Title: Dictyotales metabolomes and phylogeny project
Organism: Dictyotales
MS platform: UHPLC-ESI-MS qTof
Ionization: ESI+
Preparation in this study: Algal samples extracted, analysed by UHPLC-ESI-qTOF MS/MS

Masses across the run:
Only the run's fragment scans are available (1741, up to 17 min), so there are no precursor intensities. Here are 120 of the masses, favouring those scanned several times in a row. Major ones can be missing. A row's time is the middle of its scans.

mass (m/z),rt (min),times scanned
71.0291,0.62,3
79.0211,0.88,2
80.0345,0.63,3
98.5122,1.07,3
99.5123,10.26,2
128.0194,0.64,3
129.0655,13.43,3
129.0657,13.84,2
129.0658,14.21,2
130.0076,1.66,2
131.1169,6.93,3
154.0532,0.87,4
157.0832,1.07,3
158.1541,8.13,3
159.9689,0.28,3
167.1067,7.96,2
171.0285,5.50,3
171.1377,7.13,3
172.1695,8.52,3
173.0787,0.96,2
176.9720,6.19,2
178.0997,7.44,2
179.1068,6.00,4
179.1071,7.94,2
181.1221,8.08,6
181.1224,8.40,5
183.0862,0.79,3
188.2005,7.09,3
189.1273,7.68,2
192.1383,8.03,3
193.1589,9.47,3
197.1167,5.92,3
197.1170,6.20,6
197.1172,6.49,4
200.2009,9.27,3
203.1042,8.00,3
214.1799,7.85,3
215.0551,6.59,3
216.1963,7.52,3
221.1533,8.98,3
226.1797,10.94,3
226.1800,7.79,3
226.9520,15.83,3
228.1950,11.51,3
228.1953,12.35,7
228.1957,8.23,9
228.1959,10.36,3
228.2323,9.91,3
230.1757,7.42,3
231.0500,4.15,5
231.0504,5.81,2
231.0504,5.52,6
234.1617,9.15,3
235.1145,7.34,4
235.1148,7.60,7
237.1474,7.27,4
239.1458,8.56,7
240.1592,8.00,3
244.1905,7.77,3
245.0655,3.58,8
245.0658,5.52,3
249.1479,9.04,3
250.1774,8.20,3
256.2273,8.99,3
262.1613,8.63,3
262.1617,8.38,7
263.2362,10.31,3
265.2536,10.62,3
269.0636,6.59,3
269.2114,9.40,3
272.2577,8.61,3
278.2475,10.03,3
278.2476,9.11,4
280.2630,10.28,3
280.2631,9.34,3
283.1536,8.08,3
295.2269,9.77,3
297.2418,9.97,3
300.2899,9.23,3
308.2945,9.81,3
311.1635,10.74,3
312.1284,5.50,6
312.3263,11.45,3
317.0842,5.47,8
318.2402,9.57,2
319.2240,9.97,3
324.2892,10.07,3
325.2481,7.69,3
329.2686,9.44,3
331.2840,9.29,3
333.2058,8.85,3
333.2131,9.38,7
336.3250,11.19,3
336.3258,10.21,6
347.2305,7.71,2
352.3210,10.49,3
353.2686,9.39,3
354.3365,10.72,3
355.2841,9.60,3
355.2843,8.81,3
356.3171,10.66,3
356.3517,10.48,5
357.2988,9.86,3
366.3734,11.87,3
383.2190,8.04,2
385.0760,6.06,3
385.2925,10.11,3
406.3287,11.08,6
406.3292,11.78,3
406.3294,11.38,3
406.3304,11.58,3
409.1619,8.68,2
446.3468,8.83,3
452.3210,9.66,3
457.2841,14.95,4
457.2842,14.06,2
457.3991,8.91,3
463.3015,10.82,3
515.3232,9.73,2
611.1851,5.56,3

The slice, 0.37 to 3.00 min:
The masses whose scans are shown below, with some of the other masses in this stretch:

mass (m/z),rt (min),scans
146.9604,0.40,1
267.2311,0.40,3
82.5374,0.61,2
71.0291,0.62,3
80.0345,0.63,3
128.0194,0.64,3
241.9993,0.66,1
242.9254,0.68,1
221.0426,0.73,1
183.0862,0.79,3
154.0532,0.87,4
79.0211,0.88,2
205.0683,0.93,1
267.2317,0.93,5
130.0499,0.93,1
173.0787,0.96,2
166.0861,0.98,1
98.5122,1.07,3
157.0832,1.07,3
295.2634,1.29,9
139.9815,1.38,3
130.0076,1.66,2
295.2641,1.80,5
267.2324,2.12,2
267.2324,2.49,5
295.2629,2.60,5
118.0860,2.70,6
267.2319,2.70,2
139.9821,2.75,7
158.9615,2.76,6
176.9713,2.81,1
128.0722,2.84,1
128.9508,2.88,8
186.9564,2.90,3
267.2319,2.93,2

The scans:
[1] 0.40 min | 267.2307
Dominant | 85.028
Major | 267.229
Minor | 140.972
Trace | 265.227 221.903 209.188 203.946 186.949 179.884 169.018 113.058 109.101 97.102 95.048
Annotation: Composition C17H31O2+; not identified further. Estimated probability 0.94.
Peak formulas, by exact mass: 109.101 C8H13+ | 97.102 C7H13+ | 95.048 C6H7O+ | 85.028 C4H5O2+
Possible structures for C17H30O2 [M+H]+ (probability): Hydroprene, CCOC(=O)C=C(C)C=CCC(C)CCCC(C)C (0.32) | tridecyl but-3-ynoate, C#CCC(=O)OCCCCCCCCCCCCC (0.03) | something else (0.65)

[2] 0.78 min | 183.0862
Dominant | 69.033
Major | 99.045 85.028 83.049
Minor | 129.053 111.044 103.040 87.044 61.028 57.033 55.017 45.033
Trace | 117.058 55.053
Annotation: C6H14O6, [M+H]+: Mannitol or an isomer (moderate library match). OCC(O)C(O)C(O)C(O)CO.
Peak formulas, by exact mass: 111.044 C6H7O2+ | 103.040 C4H7O3+ | 99.045 C5H7O2+ | 87.044 C4H7O2+ | 85.028 C4H5O2+ | 83.049 C5H7O+ | 69.033 C4H5O+ | 61.028 C2H5O2+ | 57.033 C3H5O+ | 55.053 C4H7+ | 55.017 C3H3O+

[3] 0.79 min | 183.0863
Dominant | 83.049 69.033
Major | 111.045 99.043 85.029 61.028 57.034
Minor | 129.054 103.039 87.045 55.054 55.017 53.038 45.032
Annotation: Likely formula C6H14O6 ([M+H]+, ion C6H15O6+). Estimated probability 0.99.
Peak formulas, by exact mass: 129.054 C6H9O3+ | 103.039 C4H7O3+ | 99.043 C5H7O2+ | 87.045 C4H7O2+ | 85.029 C4H5O2+ | 83.049 C5H7O+ | 69.033 C4H5O+ | 61.028 C2H5O2+ | 57.034 C3H5O+ | 55.054 C4H7+ | 55.017 C3H3O+ | 53.038 C4H5+
Possible structures for C6H14O6 [M+H]+ (probability): Mannitol, OCC(O)C(O)C(O)C(O)CO (0.23) | 3-[(1S)-1,2-dihydroxyethoxy]butane-1,2,4-triol, OCC(O)OC(CO)C(O)CO (0.04) | something else (0.73)

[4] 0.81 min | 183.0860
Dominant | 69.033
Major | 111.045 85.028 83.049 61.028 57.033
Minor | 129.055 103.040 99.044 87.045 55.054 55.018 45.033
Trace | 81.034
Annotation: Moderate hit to Mannitol, OCC(O)C(O)C(O)C(O)CO; C6H14O6 as [M+H]+. The formula is firmer than the structure.
Peak formulas, by exact mass: 129.055 C6H9O3+ | 111.045 C6H7O2+ | 99.044 C5H7O2+ | 87.045 C4H7O2+ | 85.028 C4H5O2+ | 83.049 C5H7O+ | 81.034 C5H5O+ | 69.033 C4H5O+ | 61.028 C2H5O2+ | 57.033 C3H5O+ | 55.054 C4H7+ | 55.018 C3H3O+

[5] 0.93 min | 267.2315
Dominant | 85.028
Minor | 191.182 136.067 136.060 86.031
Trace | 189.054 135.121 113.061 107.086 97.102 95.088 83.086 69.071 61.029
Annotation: Composition C17H31O2+; not identified further. Estimated probability 0.94.
Peak formulas, by exact mass: 107.086 C8H11+ | 85.028 C4H5O2+ | 83.086 C6H11+ | 69.071 C5H9+ | 61.029 C2H5O2+
Possible structures for C17H30O2 [M+H]+ (probability): Hydroprene, CCOC(=O)C=C(C)C=CCC(C)CCCC(C)C (0.46) | something else (0.54)

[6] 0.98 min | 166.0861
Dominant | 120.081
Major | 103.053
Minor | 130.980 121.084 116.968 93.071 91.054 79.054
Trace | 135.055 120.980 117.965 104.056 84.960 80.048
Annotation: [M+H]+ of C9H11NO2, probably Phenylalanine, NC(Cc1ccccc1)C(=O)O. Estimated probability 0.89. Class: Carboxylic acids and derivatives. This scan alone may not settle the call.
Peak formulas, by exact mass: 120.081 C8H10N+ phenylalanine immonium | 103.053 C8H7+ | 93.071 C7H9+ | 91.054 C7H7+ benzyl/tropylium | 79.054 C6H7+
Possible structures for C9H11NO2 [M+H]+ (probability): Phenylalanine, NC(Cc1ccccc1)C(=O)O (0.89) | something else (0.11)

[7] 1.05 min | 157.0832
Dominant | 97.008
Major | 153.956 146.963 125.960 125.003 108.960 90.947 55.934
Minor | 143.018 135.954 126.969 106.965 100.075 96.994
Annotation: Tentative composition C6H14NaO3+. The call may need more than this one scan. Some main peaks are unassigned, so the spectrum may be mixed.

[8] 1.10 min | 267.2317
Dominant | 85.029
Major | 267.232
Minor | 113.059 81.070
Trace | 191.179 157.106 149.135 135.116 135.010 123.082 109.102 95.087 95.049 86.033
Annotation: Composition C17H31O2+; not identified further. Estimated probability 0.95.
Peak formulas, by exact mass: 267.232 precursor | 191.179 C14H23+ | 135.116 C10H15+ | 113.059 C6H9O2+ | 109.102 C8H13+ | 95.049 C6H7O+ | 85.029 C4H5O2+ | 81.070 C6H9+
Possible structures for C17H30O2 [M+H]+ (probability): Hydroprene, CCOC(=O)C=C(C)C=CCC(C)CCCC(C)C (0.46) | CC(=O)CC1C(C)(O)CCC2C(C)(C)CCCC21C (0.04) | something else (0.50)

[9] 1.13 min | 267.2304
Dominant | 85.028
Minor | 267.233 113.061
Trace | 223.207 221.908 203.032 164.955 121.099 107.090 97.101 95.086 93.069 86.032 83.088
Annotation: Composition C17H31O2+; not identified further. This scan alone may not settle the call. Estimated probability 0.93.
Peak formulas, by exact mass: 267.233 precursor | 223.207 C15H27O+ | 97.101 C7H13+ | 95.086 C7H11+ | 85.028 C4H5O2+
Possible structures for C17H30O2 [M+H]+ (probability): Hydroprene, CCOC(=O)C=C(C)C=CCC(C)CCCC(C)C (0.38) | CC(=O)CC1C(C)(O)CCC2C(C)(C)CCCC21C (0.03) | something else (0.59)

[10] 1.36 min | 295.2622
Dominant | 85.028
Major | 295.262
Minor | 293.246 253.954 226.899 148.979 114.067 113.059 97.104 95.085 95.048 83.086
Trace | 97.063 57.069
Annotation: Composition C19H35O2+; not identified further. Estimated probability 0.96.
Peak formulas, by exact mass: 295.262 precursor | 113.059 C6H9O2+ | 95.085 C7H11+ | 95.048 C6H7O+ | 85.028 C4H5O2+ | 83.086 C6H11+ | 57.069 C4H9+

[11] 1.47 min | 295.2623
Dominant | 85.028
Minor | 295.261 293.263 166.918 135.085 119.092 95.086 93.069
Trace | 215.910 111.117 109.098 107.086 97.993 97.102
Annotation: Composition C19H35O2+; not identified further. Estimated probability 0.97.
Peak formulas, by exact mass: 295.261 precursor | 111.117 C8H15+ | 107.086 C8H11+ | 97.102 C7H13+ | 95.086 C7H11+ | 93.069 C7H9+ | 85.028 C4H5O2+

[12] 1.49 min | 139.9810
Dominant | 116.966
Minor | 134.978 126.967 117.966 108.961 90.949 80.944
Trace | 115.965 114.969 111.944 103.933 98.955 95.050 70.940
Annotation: Likely inorganic or metal-containing ion. Estimated probability 0.65.

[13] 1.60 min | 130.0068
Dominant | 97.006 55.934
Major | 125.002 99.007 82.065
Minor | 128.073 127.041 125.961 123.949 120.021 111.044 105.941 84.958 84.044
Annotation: Not annotated.

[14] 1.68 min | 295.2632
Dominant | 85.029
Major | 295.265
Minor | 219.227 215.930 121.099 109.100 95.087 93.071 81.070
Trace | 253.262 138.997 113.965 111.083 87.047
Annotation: Composition C19H35O2+; not identified further. Estimated probability 0.97.
Peak formulas, by exact mass: 295.265 precursor | 85.029 C4H5O2+ | 81.070 C6H9+
Possible structures for C19H34O2 [M+H]+ (probability): 6-methyl-2-tridecyl-2,3-dihydropyran-4-one, CCCCCCCCCCCCCC1CC(=O)C=C(C)O1 (0.19) | 2-tetradecyl-2,3-dihydropyran-6-one, CCCCCCCCCCCCCCC1CC=CC(=O)O1 (0.04) | CC1(CO)CCC2C(C)(CCC3C(C)(C)CCCC32C)O1 (0.04) | something else (0.73)

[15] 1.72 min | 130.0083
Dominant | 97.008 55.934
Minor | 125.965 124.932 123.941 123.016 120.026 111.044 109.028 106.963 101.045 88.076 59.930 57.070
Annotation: No confident match or formula.

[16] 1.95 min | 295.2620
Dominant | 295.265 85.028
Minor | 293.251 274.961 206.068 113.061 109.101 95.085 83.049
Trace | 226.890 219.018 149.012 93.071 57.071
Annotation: Ranked ion formulas (unconfirmed): C19H35O2+ 0.45. Low-mass fragments fit 109.101 C8H13+, 95.085 C7H11+, 85.028 C4H5O2+.

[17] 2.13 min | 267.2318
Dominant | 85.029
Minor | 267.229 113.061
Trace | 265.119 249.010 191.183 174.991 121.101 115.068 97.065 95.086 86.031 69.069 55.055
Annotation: Composition C17H31O2+; not identified further. This scan alone may not settle the call. Estimated probability 0.92.
Peak formulas, by exact mass: 267.229 precursor | 121.101 C9H13+ | 97.065 C6H9O+ | 95.086 C7H11+ | 85.029 C4H5O2+
Possible structures for C17H30O2 [M+H]+ (probability): Hydroprene, CCOC(=O)C=C(C)C=CCC(C)CCCC(C)C (0.39) | 2-dodecyl-2,3-dihydropyran-6-one, CCCCCCCCCCCCC1CC=CC(=O)O1 (0.03) | something else (0.58)

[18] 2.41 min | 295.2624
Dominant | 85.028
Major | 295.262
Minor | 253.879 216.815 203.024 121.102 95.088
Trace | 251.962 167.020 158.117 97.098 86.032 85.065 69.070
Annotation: Composition C19H35O2+; not identified further. Estimated probability 0.96.
Peak formulas, by exact mass: 295.262 precursor | 121.102 C9H13+ | 85.065 C5H9O+ | 85.028 C4H5O2+ | 69.070 C5H9+
Possible structures for C19H34O2 [M+H]+ (probability): Sterculic acid, CCCCCCCCC1=C(CCCCCCCC(=O)O)C1 (0.07) | 6-methyl-2-tridecyl-2,3-dihydropyran-4-one, CCCCCCCCCCCCCC1CC(=O)C=C(C)O1 (0.04) | something else (0.89)

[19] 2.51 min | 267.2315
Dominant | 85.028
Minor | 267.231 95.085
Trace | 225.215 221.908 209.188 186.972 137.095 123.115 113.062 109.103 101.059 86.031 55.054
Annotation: Likely formula C17H30O2 ([M+H]+, ion C17H31O2+). Estimated probability 0.73. Class: Prenol lipids.
Peak formulas, by exact mass: 267.231 precursor | 137.095 C9H13O+ | 101.059 C5H9O2+ | 95.085 C7H11+ | 85.028 C4H5O2+ | 55.054 C4H7+
Possible structures for C17H30O2 [M+H]+ (probability): Hydroprene, CCOC(=O)C=C(C)C=CCC(C)CCCC(C)C (0.49) | propan-2-yl 3,7,10-trimethylundeca-2,4-dienoate, CC(C=CCC(C)CCC(C)C)=CC(=O)OC(C)C (0.05) | tridecyl but-3-ynoate, C#CCC(=O)OCCCCCCCCCCCCC (0.04) | something else (0.42)

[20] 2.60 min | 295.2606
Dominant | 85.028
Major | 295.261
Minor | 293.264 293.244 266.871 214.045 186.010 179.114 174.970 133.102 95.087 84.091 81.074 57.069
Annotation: Tentative composition C19H35O2+. This scan alone may not settle the call. Some main peaks are unassigned, so the spectrum may be mixed.

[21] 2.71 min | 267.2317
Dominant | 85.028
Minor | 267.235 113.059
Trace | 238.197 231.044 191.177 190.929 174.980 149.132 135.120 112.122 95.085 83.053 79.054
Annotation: Composition C17H31O2+; not identified further. Estimated probability 0.93.
Peak formulas, by exact mass: 267.235 precursor | 149.132 C11H17+ | 113.059 C6H9O2+ | 95.085 C7H11+ | 85.028 C4H5O2+
Possible structures for C17H30O2 [M+H]+ (probability): Hydroprene, CCOC(=O)C=C(C)C=CCC(C)CCCC(C)C (0.15) | prop-2-enyl (Z)-tetradec-9-enoate, C=CCOC(=O)CCCCCCCC=CCCCC (0.06) | something else (0.79)

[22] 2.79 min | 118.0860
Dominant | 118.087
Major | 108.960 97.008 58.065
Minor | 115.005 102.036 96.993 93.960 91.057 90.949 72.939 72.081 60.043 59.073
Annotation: Composition C5H12NO2+; not identified further.

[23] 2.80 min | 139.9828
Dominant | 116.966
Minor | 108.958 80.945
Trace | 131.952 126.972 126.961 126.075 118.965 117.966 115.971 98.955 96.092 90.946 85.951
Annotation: Likely inorganic or metal-containing ion. Estimated probability 0.65.

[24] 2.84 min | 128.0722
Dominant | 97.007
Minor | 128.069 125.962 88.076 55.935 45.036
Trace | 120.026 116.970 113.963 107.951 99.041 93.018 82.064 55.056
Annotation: Low-mass fragments fit 88.076 C4H10NO+.

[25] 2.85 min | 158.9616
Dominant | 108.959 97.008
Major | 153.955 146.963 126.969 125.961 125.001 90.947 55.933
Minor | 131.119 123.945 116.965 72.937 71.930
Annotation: Likely salt cluster ion. Estimated probability 0.80.

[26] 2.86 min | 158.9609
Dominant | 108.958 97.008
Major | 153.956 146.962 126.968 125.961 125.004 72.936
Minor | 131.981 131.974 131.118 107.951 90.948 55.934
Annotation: Likely inorganic or metal-containing ion. Estimated probability 0.80.

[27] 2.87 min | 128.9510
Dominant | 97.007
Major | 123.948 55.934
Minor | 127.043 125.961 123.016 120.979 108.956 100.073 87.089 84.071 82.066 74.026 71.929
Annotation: Tentative composition C2H3Cl2O2+. This scan alone may not settle the call. Some main peaks are unassigned, so the spectrum may be mixed.

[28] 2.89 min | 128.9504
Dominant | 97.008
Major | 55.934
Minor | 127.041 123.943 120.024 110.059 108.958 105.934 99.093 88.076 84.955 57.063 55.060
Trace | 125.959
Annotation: Tentative composition C2H3Cl2O2+. Some main peaks are unassigned, so the spectrum may be mixed.

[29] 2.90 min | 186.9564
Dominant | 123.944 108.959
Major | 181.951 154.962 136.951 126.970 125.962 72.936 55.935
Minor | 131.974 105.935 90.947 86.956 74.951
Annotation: Likely inorganic or metal-containing ion. Estimated probability 0.80.

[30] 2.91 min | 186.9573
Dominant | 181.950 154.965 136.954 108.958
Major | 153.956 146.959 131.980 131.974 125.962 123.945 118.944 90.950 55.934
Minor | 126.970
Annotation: Likely inorganic or metal-containing ion. Estimated probability 0.80.

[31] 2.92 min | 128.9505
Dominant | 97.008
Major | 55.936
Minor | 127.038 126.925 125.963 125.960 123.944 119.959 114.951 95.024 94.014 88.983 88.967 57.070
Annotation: Tentative composition C2H3Cl2O2+. Some main peaks are unassigned, so the spectrum may be mixed.

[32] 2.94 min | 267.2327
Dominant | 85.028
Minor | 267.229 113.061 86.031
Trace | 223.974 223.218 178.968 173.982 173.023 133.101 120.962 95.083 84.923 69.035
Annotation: Composition C17H31O2+; not identified further. This scan alone may not settle the call. Estimated probability 0.93.
Peak formulas, by exact mass: 267.229 precursor | 133.101 C10H13+ | 85.028 C4H5O2+
Possible structures for C17H30O2 [M+H]+ (probability): Hydroprene, CCOC(=O)C=C(C)C=CCC(C)CCCC(C)C (0.39) | tridecyl but-3-ynoate, C#CCC(=O)OCCCCCCCCCCCCC (0.03) | something else (0.58)

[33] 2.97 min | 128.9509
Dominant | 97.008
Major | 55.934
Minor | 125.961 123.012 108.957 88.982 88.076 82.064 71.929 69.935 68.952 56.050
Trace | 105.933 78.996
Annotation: Tentative composition C2H3Cl2O2+. This scan alone may not settle the call. Some main peaks are unassigned, so the spectrum may be mixed.

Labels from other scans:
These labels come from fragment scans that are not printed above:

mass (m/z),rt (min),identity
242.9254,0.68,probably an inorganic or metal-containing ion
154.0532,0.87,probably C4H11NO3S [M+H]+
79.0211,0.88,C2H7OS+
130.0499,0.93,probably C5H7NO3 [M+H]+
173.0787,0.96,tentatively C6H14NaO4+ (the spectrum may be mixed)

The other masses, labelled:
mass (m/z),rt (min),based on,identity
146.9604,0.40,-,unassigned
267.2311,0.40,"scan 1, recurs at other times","C17H31O2+ (perhaps background, or a peak's tail)"
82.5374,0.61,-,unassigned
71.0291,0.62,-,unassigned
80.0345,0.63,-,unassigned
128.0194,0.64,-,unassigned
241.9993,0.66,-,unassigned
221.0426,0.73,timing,probably [M+K]+ of the molecule that gives 183.0862 (tentatively Mannitol or an isomer)
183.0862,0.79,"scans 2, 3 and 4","tentatively Mannitol or an isomer, C6H14O6 [M+H]+"
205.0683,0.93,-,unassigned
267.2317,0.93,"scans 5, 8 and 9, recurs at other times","C17H31O2+ (perhaps background, or a peak's tail)"
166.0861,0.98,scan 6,"likely Phenylalanine, C9H11NO2 [M+H]+"
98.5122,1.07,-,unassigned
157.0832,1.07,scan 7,tentatively C6H14NaO3+ (the spectrum may be mixed)
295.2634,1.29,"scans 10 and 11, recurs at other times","C19H35O2+ (perhaps background, or a peak's tail)"
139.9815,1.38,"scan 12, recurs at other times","probably an inorganic or metal-containing ion (perhaps background, or a peak's tail)"
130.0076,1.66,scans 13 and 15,unassigned
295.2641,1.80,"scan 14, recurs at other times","C19H35O2+ (perhaps background, or a peak's tail)"
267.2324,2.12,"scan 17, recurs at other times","probably C17H31O2+ (perhaps background, or a peak's tail)"
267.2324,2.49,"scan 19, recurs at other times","probably C17H30O2 [M+H]+ (perhaps background, or a peak's tail)"
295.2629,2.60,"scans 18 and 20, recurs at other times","C19H35O2+ (perhaps background, or a peak's tail)"
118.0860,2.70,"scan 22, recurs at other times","probably C5H12NO2+ (perhaps background, or a peak's tail)"
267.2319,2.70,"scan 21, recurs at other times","C17H31O2+ (perhaps background, or a peak's tail)"
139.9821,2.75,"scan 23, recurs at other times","probably an inorganic or metal-containing ion (perhaps background, or a peak's tail)"
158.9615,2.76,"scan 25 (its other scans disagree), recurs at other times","probably a salt cluster ion (perhaps background, or a peak's tail)"
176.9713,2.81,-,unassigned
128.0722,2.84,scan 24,unassigned
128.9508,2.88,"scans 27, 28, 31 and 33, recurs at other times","tentatively C2H3Cl2O2+ (the spectrum may be mixed) (perhaps background, or a peak's tail)"
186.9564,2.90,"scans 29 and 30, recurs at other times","probably an inorganic or metal-containing ion (perhaps background, or a peak's tail)"
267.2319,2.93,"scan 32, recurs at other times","probably C17H31O2+ (perhaps background, or a peak's tail)"

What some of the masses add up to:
- At 0.79 min, 2 masses probably come from one molecule, tentatively Mannitol or an isomer (C6H14O6): 183.0862 [M+H]+ and 221.0426 [M+K]+.